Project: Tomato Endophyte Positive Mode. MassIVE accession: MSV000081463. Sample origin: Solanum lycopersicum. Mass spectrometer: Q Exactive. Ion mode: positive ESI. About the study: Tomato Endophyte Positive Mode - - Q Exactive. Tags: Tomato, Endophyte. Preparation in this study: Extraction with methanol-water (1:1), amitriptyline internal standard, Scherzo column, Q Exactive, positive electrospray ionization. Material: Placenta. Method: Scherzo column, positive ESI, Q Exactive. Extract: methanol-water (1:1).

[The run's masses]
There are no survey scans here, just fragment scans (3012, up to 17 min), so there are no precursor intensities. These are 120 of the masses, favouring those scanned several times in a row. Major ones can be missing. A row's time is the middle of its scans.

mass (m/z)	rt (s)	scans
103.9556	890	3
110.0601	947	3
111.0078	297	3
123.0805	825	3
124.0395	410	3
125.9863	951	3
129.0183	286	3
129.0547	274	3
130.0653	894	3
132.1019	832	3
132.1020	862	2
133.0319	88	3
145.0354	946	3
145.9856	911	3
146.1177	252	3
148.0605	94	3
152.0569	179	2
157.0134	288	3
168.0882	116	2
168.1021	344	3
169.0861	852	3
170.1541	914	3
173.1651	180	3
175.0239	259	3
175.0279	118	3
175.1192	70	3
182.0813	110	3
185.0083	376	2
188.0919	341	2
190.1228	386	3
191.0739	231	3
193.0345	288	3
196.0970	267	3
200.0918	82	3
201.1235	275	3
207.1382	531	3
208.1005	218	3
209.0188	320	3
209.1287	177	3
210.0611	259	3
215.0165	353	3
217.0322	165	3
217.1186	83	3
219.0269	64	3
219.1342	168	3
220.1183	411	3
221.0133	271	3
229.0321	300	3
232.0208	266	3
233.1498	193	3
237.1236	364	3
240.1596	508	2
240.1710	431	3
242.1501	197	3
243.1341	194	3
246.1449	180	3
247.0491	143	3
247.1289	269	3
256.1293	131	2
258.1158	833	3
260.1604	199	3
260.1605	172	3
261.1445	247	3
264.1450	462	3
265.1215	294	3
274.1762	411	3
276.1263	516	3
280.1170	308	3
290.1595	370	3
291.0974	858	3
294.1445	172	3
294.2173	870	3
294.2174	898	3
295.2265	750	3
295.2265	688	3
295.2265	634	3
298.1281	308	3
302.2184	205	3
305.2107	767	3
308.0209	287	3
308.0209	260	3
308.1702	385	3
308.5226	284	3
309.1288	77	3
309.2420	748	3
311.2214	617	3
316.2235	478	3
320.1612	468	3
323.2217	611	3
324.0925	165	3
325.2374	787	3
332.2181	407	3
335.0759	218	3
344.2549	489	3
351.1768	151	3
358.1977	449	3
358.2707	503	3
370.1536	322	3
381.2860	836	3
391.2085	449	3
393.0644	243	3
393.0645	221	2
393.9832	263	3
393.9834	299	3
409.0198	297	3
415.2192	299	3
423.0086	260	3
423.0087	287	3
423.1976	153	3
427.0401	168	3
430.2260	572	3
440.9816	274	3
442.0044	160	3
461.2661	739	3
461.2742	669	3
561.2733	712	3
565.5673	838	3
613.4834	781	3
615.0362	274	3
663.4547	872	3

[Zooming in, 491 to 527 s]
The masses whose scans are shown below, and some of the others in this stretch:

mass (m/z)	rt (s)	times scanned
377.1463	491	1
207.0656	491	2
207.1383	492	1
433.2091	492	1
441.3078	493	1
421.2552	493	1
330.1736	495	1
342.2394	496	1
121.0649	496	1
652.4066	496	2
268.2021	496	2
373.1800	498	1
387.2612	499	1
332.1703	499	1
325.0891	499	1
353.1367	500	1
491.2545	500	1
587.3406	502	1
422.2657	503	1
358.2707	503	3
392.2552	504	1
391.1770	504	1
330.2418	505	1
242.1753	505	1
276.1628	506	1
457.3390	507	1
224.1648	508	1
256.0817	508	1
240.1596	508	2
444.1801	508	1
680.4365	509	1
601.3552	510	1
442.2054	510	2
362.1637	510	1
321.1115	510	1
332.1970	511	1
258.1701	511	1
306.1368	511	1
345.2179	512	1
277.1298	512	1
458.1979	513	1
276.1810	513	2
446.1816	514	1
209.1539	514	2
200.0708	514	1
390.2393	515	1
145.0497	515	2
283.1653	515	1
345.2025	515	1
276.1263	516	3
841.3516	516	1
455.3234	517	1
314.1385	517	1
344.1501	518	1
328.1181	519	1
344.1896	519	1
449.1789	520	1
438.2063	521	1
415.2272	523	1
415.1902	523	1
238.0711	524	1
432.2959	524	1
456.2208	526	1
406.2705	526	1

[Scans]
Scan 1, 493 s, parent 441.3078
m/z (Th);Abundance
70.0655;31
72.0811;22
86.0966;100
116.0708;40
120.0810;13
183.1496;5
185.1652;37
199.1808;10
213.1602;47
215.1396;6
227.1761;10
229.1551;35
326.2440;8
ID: C22H41N4O5+; most likely C22H40N4O5 as [M+H]+. No structure assigned.
Peaks: 70.0655 C4H8N+ | 72.0811 C4H10N+ | 86.0966 C5H12N+ | 116.0708 C5H10NO2+ | 120.0810 C8H10N+ | 183.1496 C10H19N2O+ | 185.1652 C10H21N2O+ | 199.1808 C11H23N2O+ | 213.1602 C11H21N2O2+ | 215.1396 C10H19N2O3+ | 227.1761 C12H23N2O2+ | 229.1551 C11H21N2O3+ | 326.2440 C17H32N3O3+ (C5H9NO2 lost)

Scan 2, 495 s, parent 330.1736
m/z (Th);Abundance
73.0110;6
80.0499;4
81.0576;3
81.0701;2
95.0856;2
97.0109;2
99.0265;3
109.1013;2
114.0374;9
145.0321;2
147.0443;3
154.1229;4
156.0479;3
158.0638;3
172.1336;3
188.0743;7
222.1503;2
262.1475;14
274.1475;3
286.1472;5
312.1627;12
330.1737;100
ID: Tentative composition C16H28NO4S+.
Peaks: 73.0110 C3H5S+ | 80.0499 C5H6N+ | 81.0701 C6H9+ | 95.0856 C7H11+ | 97.0109 C5H5S+ | 99.0265 C5H7S+ | 109.1013 C8H13+ | 114.0374 C5H8NS+ | 145.0321 C6H9O2S+ (C10H19NO2 lost) | 147.0443 C9H7O2+ | 154.1229 C9H16NO+ (C7H12O3S lost) | 156.0479 C7H10NOS+ (C9H18O3 lost) | 158.0638 C7H12NOS+ (C9H16O3 lost) | 172.1336 C9H18NO2+ (C7H10O2S lost) | 188.0743 C8H14NO2S+ (C8H14O2 lost) | 262.1475 C12H24NO3S+ (C4H4O lost) | 274.1475 C13H24NO3S+ (C3H4O lost) | 286.1472 C14H24NO3S+ (C2H4O lost) | 312.1627 C16H26NO3S+ (H2O lost) | 330.1737 C16H28NO4S+ (precursor)

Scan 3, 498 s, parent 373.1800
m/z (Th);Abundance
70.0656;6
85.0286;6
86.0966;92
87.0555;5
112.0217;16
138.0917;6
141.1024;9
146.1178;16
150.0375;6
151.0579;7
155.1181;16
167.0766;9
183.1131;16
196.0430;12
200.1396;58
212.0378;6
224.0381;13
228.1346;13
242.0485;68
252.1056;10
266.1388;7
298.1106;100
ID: Fragments with one fitting formula: 155.1181 C8H15N2O+, 146.1178 C7H16NO2+, 141.1024 C7H13N2O+, 138.0917 C8H12NO+, 87.0555 C3H7N2O+, 86.0966 C5H12N+, 85.0286 C4H5O2+, 70.0656 C4H8N+. Possible markers: 86.0966 (leucine or isoleucine immonium).

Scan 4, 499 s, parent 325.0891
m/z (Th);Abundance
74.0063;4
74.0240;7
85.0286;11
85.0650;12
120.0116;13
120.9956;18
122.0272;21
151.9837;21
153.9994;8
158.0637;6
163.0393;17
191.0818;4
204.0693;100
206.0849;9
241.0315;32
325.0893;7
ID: C11H21N2O5S2+; most likely C11H20N2O5S2 as [M+H]+. No structure assigned. Class: Carboxylic acids and derivatives.
Structure candidates for C11H20N2O5S2 [M+H]+, most likely first: 0.22 CCCCC(=O)NC(CSSCC(N)C(=O)O)C(=O)O (in silico) | 0.78 something else
Peaks: 74.0063 C2H4NS+ | 74.0240 C2H4NO2+ | 85.0286 C4H5O2+ | 85.0650 C5H9O+ | 120.0116 C3H6NO2S+ | 120.9956 C3H5O3S+ | 122.0272 C3H8NO2S+ | 151.9837 C3H6NO2S2+ (C8H15NO3 lost) | 153.9994 C3H8NO2S2+ (C8H13NO3 lost) | 158.0637 C7H12NOS+ (C4H9NO4S lost) | 163.0393 C9H7O3+ | 191.0818 C10H11N2O2+ | 204.0693 C8H14NO3S+ (C3H7NO2S lost) | 206.0849 C8H16NO3S+ (C3H5NO2S lost) | 241.0315 C6H13N2O4S2+ (C5H8O lost) | 325.0893 C11H21N2O5S2+ (precursor)

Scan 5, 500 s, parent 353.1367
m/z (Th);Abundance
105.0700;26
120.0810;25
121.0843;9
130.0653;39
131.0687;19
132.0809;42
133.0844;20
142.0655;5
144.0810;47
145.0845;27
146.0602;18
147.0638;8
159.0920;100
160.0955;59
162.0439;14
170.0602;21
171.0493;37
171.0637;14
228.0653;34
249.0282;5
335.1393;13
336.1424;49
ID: Fragments with one fitting formula: 159.0920 C10H11N2+, 144.0810 C10H10N+, 132.0809 C9H10N+, 130.0653 C9H8N+, 120.0810 C8H10N+, 105.0700 C8H9+. Possible markers: 159.0920 (tryptophan immonium), 130.0653 (indole methylene), 120.0810 (phenylalanine immonium).

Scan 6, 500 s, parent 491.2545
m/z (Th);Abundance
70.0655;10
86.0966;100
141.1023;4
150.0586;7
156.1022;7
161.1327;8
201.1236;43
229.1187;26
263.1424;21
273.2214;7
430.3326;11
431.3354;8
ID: Tentative composition C21H39N4O7S+.
Peaks: 70.0655 C4H8N+ | 86.0966 C5H12N+ | 141.1023 C7H13N2O+ | 150.0586 C5H12NO2S+ | 156.1022 C8H14NO2+ | 161.1327 C12H17+ | 201.1236 C9H17N2O3+ | 229.1187 C10H17N2O4+ | 273.2214 C19H29O+

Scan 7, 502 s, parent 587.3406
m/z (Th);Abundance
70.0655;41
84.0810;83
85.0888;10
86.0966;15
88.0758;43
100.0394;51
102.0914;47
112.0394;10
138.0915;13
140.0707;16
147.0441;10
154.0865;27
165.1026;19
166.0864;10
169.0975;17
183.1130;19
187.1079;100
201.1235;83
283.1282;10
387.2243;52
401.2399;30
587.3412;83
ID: [M+H]+ of desmethylenylnocardamine (C26H46N6O9); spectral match. C1CC(=O)NCCCCCN(O)C(=O)CCC(=O)NCCCCN(O)C(=O)CCC(=O)NCCCCCN(O)C1=O. Belongs to Macrolactams.
Peaks: 70.0655 C4H8N+ | 84.0810 C5H10N+ | 86.0966 C5H12N+ | 88.0758 C4H10NO+ | 100.0394 C4H6NO2+ | 102.0914 C5H12NO+ | 112.0394 C5H6NO2+ | 138.0915 C8H12NO+ | 140.0707 C7H10NO2+ | 154.0865 C8H12NO2+ | 165.1026 C9H13N2O+ | 166.0864 C9H12NO2+ | 169.0975 C8H13N2O2+ | 183.1130 C9H15N2O2+ | 187.1079 C8H15N2O3+ | 201.1235 C9H17N2O3+ | 283.1282 C13H19N2O5+ | 387.2243 C17H31N4O6+ | 401.2399 C18H33N4O6+ (C8H14N2O3 lost) | 587.3412 C26H47N6O9+ (precursor)

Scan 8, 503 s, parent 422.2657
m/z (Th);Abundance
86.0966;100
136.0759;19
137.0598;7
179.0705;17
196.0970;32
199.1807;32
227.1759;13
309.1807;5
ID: C22H36N3O5+; most likely C22H35N3O5 as [M+H]+. No structure assigned. Class: Polypeptides.
Peaks: 86.0966 C5H12N+ | 136.0759 C8H10NO+ | 137.0598 C8H9O2+ | 179.0705 C10H11O3+ | 196.0970 C10H14NO3+ | 199.1807 C11H23N2O+ | 227.1759 C12H23N2O2+ (C10H13NO3 lost) | 309.1807 C16H25N2O4+ (C6H11NO lost)

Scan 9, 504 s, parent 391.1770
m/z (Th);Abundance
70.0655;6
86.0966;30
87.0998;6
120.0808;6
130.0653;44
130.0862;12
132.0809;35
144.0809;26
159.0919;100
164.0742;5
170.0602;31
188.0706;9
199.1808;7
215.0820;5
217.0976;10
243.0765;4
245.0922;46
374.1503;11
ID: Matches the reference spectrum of H-trp-trp-oh. Formula C22H22N4O3, ion [M+H]+, structure NC(Cc1c[nH]c2ccccc12)C(=O)NC(Cc1c[nH]c2ccccc12)C(=O)O. (Carboxylic acids and derivatives).
Peaks: 70.0655 C4H8N+ | 86.0966 C5H12N+ | 120.0808 C8H10N+ | 130.0653 C9H8N+ indolylmethyl (quinolinium) | 132.0809 C9H10N+ (*Cc1c[nH]c2ccccc12) | 144.0809 C10H10N+ | 159.0919 C10H11N2+ tryptophan immonium | 170.0602 C11H8NO+ | 188.0706 C11H10NO2+ (*C(Cc1c[nH]c2ccccc12)C(=O)O) | 215.0820 C12H11N2O2+ (C10H12N2O lost) | 217.0976 C12H13N2O2+ (C10H10N2O lost) | 243.0765 C13H11N2O3+ (C9H12N2 lost) | 245.0922 C13H13N2O3+ (C9H10N2 lost) | 374.1503 C22H20N3O3+ (NH3 lost)

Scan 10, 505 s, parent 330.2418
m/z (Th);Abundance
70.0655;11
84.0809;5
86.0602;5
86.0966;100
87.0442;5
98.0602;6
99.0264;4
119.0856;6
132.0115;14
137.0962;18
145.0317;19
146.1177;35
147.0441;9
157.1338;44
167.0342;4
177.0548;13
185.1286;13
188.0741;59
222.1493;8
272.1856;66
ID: Fragments with one fitting formula: 146.1177 C7H16NO2+, 137.0962 C9H13O+, 119.0856 C9H11+, 98.0602 C5H8NO+, 87.0442 C4H7O2+, 86.0966 C5H12N+, 70.0655 C4H8N+. Possible markers: 86.0966 (leucine or isoleucine immonium).

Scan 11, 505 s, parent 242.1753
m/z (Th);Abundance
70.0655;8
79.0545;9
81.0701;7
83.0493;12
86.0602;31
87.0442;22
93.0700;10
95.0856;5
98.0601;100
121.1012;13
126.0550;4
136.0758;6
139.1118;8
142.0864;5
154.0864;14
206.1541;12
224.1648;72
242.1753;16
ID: C13H24NO3+; most likely C13H23NO3 as [M+H]+. No structure assigned.
Peaks: 70.0655 C4H8N+ (C9H16O3 lost) | 79.0545 C6H7+ (C7H17NO3 lost) | 81.0701 C6H9+ (C7H15NO3 lost) | 83.0493 C5H7O+ (C8H17NO2 lost) | 86.0602 C4H8NO+ (C9H16O2 lost) | 87.0442 C4H7O2+ (C9H17NO lost) | 93.0700 C7H9+ (C6H15NO3 lost) | 95.0856 C7H11+ (C6H13NO3 lost) | 98.0601 C5H8NO+ (C8H16O2 lost) | 121.1012 C9H13+ (C4H11NO3 lost) | 126.0550 C6H8NO2+ (C7H16O lost) | 139.1118 C9H15O+ (C4H9NO2 lost) | 142.0864 C7H12NO2+ (C6H12O lost) | 154.0864 C8H12NO2+ (C5H12O lost) | 206.1541 C13H20NO+ (2 H2O lost) | 224.1648 C13H22NO2+ (H2O lost) | 242.1753 C13H24NO3+ (precursor)

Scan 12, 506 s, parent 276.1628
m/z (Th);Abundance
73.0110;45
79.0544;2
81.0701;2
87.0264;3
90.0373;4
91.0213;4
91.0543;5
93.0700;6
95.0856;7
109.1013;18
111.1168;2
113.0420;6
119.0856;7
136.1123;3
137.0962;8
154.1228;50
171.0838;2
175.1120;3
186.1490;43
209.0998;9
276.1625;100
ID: Tentative composition C13H26NO3S+.
Structure candidates for C13H25NO3S [M+H]+, most likely first: 0.14 CC(C)(C)S(=O)(=O)CCC(=O)CC1(CN)CCC1 | 0.03 CC(C)(C)S(=O)(=O)CCC(=O)C1CCCC1CN | 0.83 something else
Peaks: 73.0110 C3H5S+ | 79.0544 C6H7+ | 81.0701 C6H9+ (C7H17NO3S lost) | 87.0264 C4H7S+ (C9H19NO3 lost) | 90.0373 C3H8NS+ (C10H18O3 lost) | 91.0213 C3H7OS+ (C10H19NO2 lost) | 91.0543 C7H7+ | 93.0700 C7H9+ | 95.0856 C7H11+ (C6H15NO3S lost) | 109.1013 C8H13+ (C5H13NO3S lost) | 111.1168 C8H15+ (C5H11NO3S lost) | 113.0420 C6H9S+ (C7H17NO3 lost) | 119.0856 C9H11+ | 136.1123 C9H14N+ | 137.0962 C9H13O+ | 154.1228 C9H16NO+ (C4H10O2S lost) | 171.0838 C9H15OS+ (C4H11NO2 lost) | 175.1120 C12H15O+ | 186.1490 C10H20NO2+ (C3H6OS lost) | 209.0998 C12H17OS+ | 276.1625 C13H26NO3S+ (precursor)

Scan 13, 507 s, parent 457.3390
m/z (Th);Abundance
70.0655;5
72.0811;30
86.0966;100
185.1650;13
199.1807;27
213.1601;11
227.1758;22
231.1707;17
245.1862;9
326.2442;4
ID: C23H45N4O5+; most likely C23H44N4O5 as [M+H]+. No structure assigned.
Peaks: 70.0655 C4H8N+ | 72.0811 C4H10N+ | 86.0966 C5H12N+ | 185.1650 C10H21N2O+ | 199.1807 C11H23N2O+ | 213.1601 C11H21N2O2+ | 227.1758 C12H23N2O2+ | 231.1707 C11H23N2O3+ | 245.1862 C12H25N2O3+ | 326.2442 C17H32N3O3+ (C6H13NO2 lost)

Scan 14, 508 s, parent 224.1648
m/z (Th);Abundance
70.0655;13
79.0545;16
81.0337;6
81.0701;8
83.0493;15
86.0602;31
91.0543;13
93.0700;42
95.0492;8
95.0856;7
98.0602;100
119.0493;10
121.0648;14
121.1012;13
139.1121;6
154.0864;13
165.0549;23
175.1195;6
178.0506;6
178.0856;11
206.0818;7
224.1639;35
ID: Appears at about the same time as scan 11, and together they fit one molecule, C13H23NO3, as [M+H]+ there and [M+H-H2O]+ here. The ion is then C13H22NO2+.
Peaks: 70.0655 C4H8N+ (C9H14O2 lost) | 79.0545 C6H7+ (C7H15NO2 lost) | 81.0337 C5H5O+ (C8H17NO lost) | 81.0701 C6H9+ (C7H13NO2 lost) | 83.0493 C5H7O+ (C8H15NO lost) | 86.0602 C4H8NO+ (C9H14O lost) | 91.0543 C7H7+ (C6H15NO2 lost) | 93.0700 C7H9+ (C6H13NO2 lost) | 95.0492 C6H7O+ (C7H15NO lost) | 95.0856 C7H11+ (C6H11NO2 lost) | 98.0602 C5H8NO+ (C8H14O lost) | 119.0493 C8H7O+ | 121.0648 C8H9O+ (C5H13NO lost) | 121.1012 C9H13+ (C4H9NO2 lost) | 139.1121 C9H15O+ (C4H7NO lost) | 154.0864 C8H12NO2+ (C5H10 lost) | 224.1639 C13H22NO2+ (precursor)

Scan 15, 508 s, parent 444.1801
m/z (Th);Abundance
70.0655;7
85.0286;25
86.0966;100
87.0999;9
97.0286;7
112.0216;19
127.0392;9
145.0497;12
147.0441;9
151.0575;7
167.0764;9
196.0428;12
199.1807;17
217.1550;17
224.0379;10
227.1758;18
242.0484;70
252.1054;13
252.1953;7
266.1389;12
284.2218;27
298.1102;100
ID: Tentative composition C19H30N3O7S+.
Peaks: 70.0655 C4H8N+ | 85.0286 C4H5O2+ | 86.0966 C5H12N+ | 97.0286 C5H5O2+ | 112.0216 C5H6NS+ | 127.0392 C6H7O3+ | 145.0497 C6H9O4+ | 147.0441 C9H7O2+ | 151.0575 C9H11S+ | 196.0428 C9H10NO2S+ | 199.1807 C11H23N2O+ | 217.1550 C10H21N2O3+ | 224.0379 C10H10NO3S+ | 227.1758 C12H23N2O2+ | 242.0484 C10H12NO4S+ | 252.1054 C13H18NO2S+ (C6H12N2O5 lost) | 252.1953 C15H26NO2+ (C4H4N2O5S lost) | 266.1389 C14H20NO4+ (C5H10N2O3S lost) | 284.2218 C16H30NO3+ (C3N2O4S lost) | 298.1102 C14H20NO4S+ (C5H10N2O3 lost)

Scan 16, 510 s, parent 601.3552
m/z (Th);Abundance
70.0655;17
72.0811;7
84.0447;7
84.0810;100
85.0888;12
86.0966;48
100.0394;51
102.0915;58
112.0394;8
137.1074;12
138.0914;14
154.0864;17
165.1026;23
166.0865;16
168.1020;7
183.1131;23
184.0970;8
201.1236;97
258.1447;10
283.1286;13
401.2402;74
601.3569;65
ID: Putatively deferrioxamine E (C27H48N6O9, [M+H]+): O=C1CCC(=O)N(O)CCCCCNC(=O)CCC(=O)N(O)CCCCCNC(=O)CCC(=O)N(O)CCCCCN1 Regioisomers cannot be ruled out by MS2. Belongs to Phenylpropanoids and polyketides / Macrolactams.
Peaks: 70.0655 C4H8N+ | 84.0447 C4H6NO+ | 84.0810 C5H10N+ | 86.0966 C5H12N+ | 100.0394 C4H6NO2+ | 102.0915 C5H12NO+ | 112.0394 C5H6NO2+ | 137.1074 C8H13N2+ | 138.0914 C8H12NO+ | 154.0864 C8H12NO2+ | 165.1026 C9H13N2O+ | 166.0865 C9H12NO2+ | 168.1020 C9H14NO2+ | 183.1131 C9H15N2O2+ | 184.0970 C9H14NO3+ | 201.1236 C9H17N2O3+ | 283.1286 C13H19N2O5+ | 401.2402 C18H33N4O6+ | 601.3569 C27H49N6O9+ (precursor)

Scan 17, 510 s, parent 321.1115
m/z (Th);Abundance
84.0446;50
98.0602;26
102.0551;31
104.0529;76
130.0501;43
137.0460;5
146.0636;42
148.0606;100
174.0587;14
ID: C12H21N2O6S+; most likely C12H20N2O6S as [M+H]+. No structure assigned. Class: Carboxylic acids and derivatives.
Structure candidates for C12H20N2O6S [M+H]+, most likely first: 0.23 CSCCC(NC(C)=O)C(=O)NC(CCC(=O)O)C(=O)O (in silico) | 0.77 something else
Peaks: 84.0446 C4H6NO+ | 98.0602 C5H8NO+ | 102.0551 C4H8NO2+ | 104.0529 C4H10NS+ | 130.0501 C5H8NO3+ (C7H13NO3S lost) | 146.0636 C6H12NOS+ (C6H9NO5 lost) | 148.0606 C5H10NO4+ (C7H11NO2S lost) | 174.0587 C7H12NO2S+ (C5H9NO4 lost)

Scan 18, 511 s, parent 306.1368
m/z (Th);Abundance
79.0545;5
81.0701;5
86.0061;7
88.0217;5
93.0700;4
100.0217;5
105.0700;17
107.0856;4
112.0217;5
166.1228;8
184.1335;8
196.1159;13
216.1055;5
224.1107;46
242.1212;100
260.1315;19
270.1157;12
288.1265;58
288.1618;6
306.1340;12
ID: C13H24NO5S+; most likely C13H23NO5S as [M+H]+. No structure assigned. Class: Carboxylic acids and derivatives.
Peaks: 79.0545 C6H7+ | 81.0701 C6H9+ | 86.0061 C3H4NS+ | 88.0217 C3H6NS+ | 93.0700 C7H9+ | 100.0217 C4H6NS+ | 105.0700 C8H9+ | 107.0856 C8H11+ (C5H13NO5S lost) | 112.0217 C5H6NS+ (C8H18O5 lost) | 166.1228 C10H16NO+ (C3H8O4S lost) | 184.1335 C10H18NO2+ (C3H6O3S lost) | 196.1159 C11H18NS+ (C2H6O5 lost) | 216.1055 C10H18NO2S+ (C3H6O3 lost) | 224.1107 C12H18NOS+ | 242.1212 C12H20NO2S+ (CH2O2 + H2O lost) | 260.1315 C12H22NO3S+ (CH2O2 lost) | 270.1157 C13H20NO3S+ (2 H2O lost) | 288.1265 C13H22NO4S+ (H2O lost) | 306.1340 C13H24NO5S+ (precursor)

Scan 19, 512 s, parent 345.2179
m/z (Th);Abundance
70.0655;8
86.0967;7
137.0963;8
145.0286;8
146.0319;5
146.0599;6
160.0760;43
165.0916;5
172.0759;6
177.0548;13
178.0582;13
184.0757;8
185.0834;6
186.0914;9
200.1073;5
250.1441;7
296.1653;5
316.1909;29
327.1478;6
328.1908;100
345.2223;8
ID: The ion is C20H29N2O3+.
Peaks: 70.0655 C4H8N+ | 86.0967 C5H12N+ | 137.0963 C9H13O+ | 145.0286 C9H5O2+ | 146.0599 C9H8NO+ (C11H21NO2 lost) | 160.0760 C10H10NO+ (C10H19NO2 lost) | 165.0916 C10H13O2+ (C10H16N2O lost) | 172.0759 C11H10NO+ (C9H19NO2 lost) | 177.0548 C10H9O3+ (C10H20N2 lost) | 184.0757 C12H10NO+ (C8H19NO2 lost) | 186.0914 C12H12NO+ (C8H17NO2 lost) | 200.1073 C13H14NO+ (C7H15NO2 lost) | 250.1441 C14H20NO3+ (C6H9N lost) | 296.1653 C19H22NO2+ | 316.1909 C19H26NO3+ (CH3N lost) | 328.1908 C20H26NO3+ (NH3 lost)

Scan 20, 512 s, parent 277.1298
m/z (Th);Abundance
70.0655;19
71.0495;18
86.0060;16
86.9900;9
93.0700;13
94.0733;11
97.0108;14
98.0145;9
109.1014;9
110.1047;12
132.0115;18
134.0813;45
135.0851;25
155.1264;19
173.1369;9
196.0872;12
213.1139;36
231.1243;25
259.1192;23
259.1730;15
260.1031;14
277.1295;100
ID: Tentative composition C12H22NO4S+. What was isolated is the M+1 isotope of that ion.

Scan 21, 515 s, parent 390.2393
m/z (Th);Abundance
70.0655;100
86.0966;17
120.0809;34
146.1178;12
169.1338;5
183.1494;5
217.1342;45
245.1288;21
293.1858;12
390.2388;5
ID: C21H32N3O4+; most likely C21H31N3O4 as [M+H]+. No structure assigned. Class: Carboxylic acids and derivatives.
Structure candidates for C21H31N3O4 [M+H]+, most likely first: 0.11 COC(=O)C(CC(C)C)NC(=O)C(Cc1ccccc1)NC(=O)C1CCCN1 (in silico) | 0.06 CCC(C)C(NC(=O)C(Cc1ccccc1)NC(=O)C1CCCN1)C(=O)OC (in silico) | 0.83 something else
Peaks: 70.0655 C4H8N+ | 86.0966 C5H12N+ | 120.0809 C8H10N+ | 146.1178 C7H16NO2+ | 169.1338 C9H17N2O+ | 183.1494 C10H19N2O+ | 217.1342 C13H17N2O+ (C8H15NO3 lost) | 245.1288 C14H17N2O2+ (C7H15NO2 lost) | 293.1858 C16H25N2O3+ (C5H7NO lost) | 390.2388 C21H32N3O4+ (precursor)

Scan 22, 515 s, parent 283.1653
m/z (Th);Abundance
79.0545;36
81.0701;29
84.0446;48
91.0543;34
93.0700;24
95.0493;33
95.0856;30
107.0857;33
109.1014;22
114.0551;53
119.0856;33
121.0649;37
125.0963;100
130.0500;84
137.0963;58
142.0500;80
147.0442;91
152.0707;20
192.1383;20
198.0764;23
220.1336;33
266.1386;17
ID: Tentative composition C14H23N2O4+.
Peaks: 79.0545 C6H7+ | 81.0701 C6H9+ | 84.0446 C4H6NO+ (C10H17NO3 lost) | 91.0543 C7H7+ (C7H16N2O4 lost) | 93.0700 C7H9+ (C7H14N2O4 lost) | 95.0493 C6H7O+ (C8H16N2O3 lost) | 95.0856 C7H11+ (C7H12N2O4 lost) | 107.0857 C8H11+ (C6H12N2O4 lost) | 109.1014 C8H13+ (C6H10N2O4 lost) | 114.0551 C5H8NO2+ (C9H15NO2 lost) | 119.0856 C9H11+ (C5H12N2O4 lost) | 121.0649 C8H9O+ (C6H14N2O3 lost) | 125.0963 C8H13O+ (C6H10N2O3 lost) | 130.0500 C5H8NO3+ (C9H15NO lost) | 137.0963 C9H13O+ (C5H10N2O3 lost) | 142.0500 C6H8NO3+ (C8H15NO lost) | 147.0442 C9H7O2+ | 152.0707 C8H10NO2+ (C6H13NO2 lost) | 192.1383 C12H18NO+ (C2H5NO3 lost) | 198.0764 C9H12NO4+ (C5H11N lost) | 220.1336 C13H18NO2+ (CH5NO2 lost) | 266.1386 C14H20NO4+ (NH3 lost)

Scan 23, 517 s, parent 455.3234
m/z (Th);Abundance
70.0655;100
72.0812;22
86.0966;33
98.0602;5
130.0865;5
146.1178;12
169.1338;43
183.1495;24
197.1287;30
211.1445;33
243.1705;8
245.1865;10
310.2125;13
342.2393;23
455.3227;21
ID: C23H43N4O5+; most likely C23H42N4O5 as [M+H]+. No structure assigned. Class: Polypeptides.
Peaks: 70.0655 C4H8N+ | 72.0812 C4H10N+ | 86.0966 C5H12N+ | 98.0602 C5H8NO+ | 130.0865 C6H12NO2+ | 146.1178 C7H16NO2+ | 169.1338 C9H17N2O+ | 183.1495 C10H19N2O+ | 197.1287 C10H17N2O2+ | 211.1445 C11H19N2O2+ | 243.1705 C12H23N2O3+ | 245.1865 C12H25N2O3+ | 310.2125 C16H28N3O3+ (C7H15NO2 lost) | 342.2393 C17H32N3O4+ (C6H11NO lost) | 455.3227 C23H43N4O5+ (precursor)

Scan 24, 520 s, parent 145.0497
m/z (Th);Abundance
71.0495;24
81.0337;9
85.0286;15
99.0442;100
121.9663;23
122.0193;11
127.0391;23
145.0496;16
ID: The ion is C6H9O4+.
Peaks: 71.0495 C4H7O+ (C2H2O3 lost) | 81.0337 C5H5O+ (CH2O2 + H2O lost) | 85.0286 C4H5O2+ (C2H4O2 lost) | 99.0442 C5H7O2+ (CH2O2 lost) | 127.0391 C6H7O3+ (H2O lost) | 145.0496 C6H9O4+ (precursor)

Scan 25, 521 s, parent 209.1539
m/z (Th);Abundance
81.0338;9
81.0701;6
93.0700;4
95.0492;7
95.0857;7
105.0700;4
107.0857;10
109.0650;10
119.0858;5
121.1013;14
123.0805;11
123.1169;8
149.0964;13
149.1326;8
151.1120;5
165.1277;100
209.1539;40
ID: The ion is C13H21O2+.
Peaks: 81.0338 C5H5O+ (C8H16O lost) | 81.0701 C6H9+ (C7H12O2 lost) | 93.0700 C7H9+ (C6H12O2 lost) | 95.0492 C6H7O+ (C7H14O lost) | 95.0857 C7H11+ (C6H10O2 lost) | 105.0700 C8H9+ (C5H12O2 lost) | 107.0857 C8H11+ (C5H10O2 lost) | 109.0650 C7H9O+ (C6H12O lost) | 119.0858 C9H11+ (C4H10O2 lost) | 121.1013 C9H13+ (C4H8O2 lost) | 123.0805 C8H11O+ (C5H10O lost) | 123.1169 C9H15+ (C4H6O2 lost) | 149.0964 C10H13O+ (C3H8O lost) | 149.1326 C11H17+ (C2H4O2 lost) | 151.1120 C10H15O+ (C3H6O lost) | 165.1277 C11H17O+ (C2H4O lost) | 209.1539 C13H21O2+ (precursor)

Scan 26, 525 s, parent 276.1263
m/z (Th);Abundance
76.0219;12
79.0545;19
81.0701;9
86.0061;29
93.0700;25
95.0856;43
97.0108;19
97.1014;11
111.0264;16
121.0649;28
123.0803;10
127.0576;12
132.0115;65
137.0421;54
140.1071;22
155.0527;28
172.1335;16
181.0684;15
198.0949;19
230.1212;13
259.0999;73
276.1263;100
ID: The ion is C12H22NO4S+. Class: Carboxylic acids and derivatives.
Peaks: 76.0219 C2H6NS+ | 79.0545 C6H7+ (C6H15NO4S lost) | 81.0701 C6H9+ (C6H13NO4S lost) | 86.0061 C3H4NS+ (C9H18O4 lost) | 93.0700 C7H9+ (C5H13NO4S lost) | 95.0856 C7H11+ (C5H11NO4S lost) | 97.0108 C5H5S+ (C7H17NO4 lost) | 97.1014 C7H13+ (C5H9NO4S lost) | 111.0264 C6H7S+ (C6H15NO4 lost) | 121.0649 C8H9O+ | 123.0803 C8H11O+ (C4H11NO3S lost) | 127.0576 C7H11S+ (C5H11NO4 lost) | 132.0115 C4H6NO2S+ (C8H16O2 lost) | 137.0421 C8H9S+ | 140.1071 C8H14NO+ (C4H8O3S lost) | 155.0527 C8H11OS+ (C4H11NO3 lost) | 172.1335 C9H18NO2+ (C3H4O2S lost) | 181.0684 C10H13OS+ | 198.0949 C10H16NOS+ (C2H6O3 lost) | 230.1212 C11H20NO2S+ (CH2O2 lost) | 259.0999 C12H19O4S+ (NH3 lost) | 276.1263 C12H22NO4S+ (precursor)

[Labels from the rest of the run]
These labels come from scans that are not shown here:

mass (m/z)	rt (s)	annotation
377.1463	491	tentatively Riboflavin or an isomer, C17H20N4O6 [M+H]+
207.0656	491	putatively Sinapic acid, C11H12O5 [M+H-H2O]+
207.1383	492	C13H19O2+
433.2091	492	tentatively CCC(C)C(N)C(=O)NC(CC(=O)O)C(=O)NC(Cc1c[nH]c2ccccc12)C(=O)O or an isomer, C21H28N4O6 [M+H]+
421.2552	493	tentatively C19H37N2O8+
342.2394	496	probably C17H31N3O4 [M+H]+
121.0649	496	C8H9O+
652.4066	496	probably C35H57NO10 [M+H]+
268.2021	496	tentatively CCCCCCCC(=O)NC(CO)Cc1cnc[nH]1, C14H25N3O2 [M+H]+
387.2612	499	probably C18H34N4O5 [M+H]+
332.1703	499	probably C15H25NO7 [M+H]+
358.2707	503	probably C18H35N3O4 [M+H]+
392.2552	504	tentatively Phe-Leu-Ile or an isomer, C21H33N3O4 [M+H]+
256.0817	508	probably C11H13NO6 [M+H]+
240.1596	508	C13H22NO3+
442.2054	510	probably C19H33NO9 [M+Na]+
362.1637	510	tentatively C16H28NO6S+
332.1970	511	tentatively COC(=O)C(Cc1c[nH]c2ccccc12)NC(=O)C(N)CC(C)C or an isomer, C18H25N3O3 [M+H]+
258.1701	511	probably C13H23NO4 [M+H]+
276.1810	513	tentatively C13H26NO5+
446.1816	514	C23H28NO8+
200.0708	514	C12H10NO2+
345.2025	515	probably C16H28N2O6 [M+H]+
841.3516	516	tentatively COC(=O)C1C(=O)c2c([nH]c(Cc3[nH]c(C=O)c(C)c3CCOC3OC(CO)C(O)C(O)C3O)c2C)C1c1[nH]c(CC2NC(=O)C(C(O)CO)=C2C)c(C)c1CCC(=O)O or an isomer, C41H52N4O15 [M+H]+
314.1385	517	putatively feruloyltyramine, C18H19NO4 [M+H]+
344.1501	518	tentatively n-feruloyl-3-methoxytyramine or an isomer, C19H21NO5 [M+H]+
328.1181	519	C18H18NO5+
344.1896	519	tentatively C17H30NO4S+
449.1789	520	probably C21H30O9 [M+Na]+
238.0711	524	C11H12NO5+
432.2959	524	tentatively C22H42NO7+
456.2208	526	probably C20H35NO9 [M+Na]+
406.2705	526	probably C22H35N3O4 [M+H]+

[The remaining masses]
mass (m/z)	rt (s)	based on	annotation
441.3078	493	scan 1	probably C22H40N4O5 [M+H]+
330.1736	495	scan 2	tentatively C16H28NO4S+
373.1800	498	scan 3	unknown
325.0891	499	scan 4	probably C11H20N2O5S2 [M+H]+
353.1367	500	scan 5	unknown
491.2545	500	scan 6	tentatively C21H39N4O7S+
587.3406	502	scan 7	putatively desmethylenylnocardamine, C26H46N6O9 [M+H]+
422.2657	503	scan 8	probably C22H35N3O5 [M+H]+
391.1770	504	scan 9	putatively H-trp-trp-oh, C22H22N4O3 [M+H]+
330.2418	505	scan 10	unknown
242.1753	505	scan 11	probably C13H23NO3 [M+H]+
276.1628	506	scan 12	tentatively C13H26NO3S+
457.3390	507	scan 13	probably C23H44N4O5 [M+H]+
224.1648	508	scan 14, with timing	probably [M+H-H2O]+ of the molecule that gives 242.1753 (C13H23NO3)
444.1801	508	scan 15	tentatively C19H30N3O7S+
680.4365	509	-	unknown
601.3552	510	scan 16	putatively deferrioxamine E, C27H48N6O9 [M+H]+
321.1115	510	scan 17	probably C12H20N2O6S [M+H]+
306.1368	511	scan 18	probably C13H23NO5S [M+H]+
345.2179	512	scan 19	C20H29N2O3+
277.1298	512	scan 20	perhaps an isotope peak of C12H22NO4S+
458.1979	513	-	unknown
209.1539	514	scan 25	C13H21O2+
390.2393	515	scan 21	probably C21H31N3O4 [M+H]+
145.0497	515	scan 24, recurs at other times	C6H9O4+ (perhaps background, or a peak's tail)
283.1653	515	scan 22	tentatively C14H23N2O4+
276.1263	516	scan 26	C12H22NO4S+
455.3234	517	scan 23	probably C23H42N4O5 [M+H]+
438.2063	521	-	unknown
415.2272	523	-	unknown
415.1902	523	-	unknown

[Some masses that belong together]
- At 505 s, 2 masses probably come from one molecule, C13H23NO3: 242.1753 [M+H]+ and 224.1648 [M+H-H2O]+.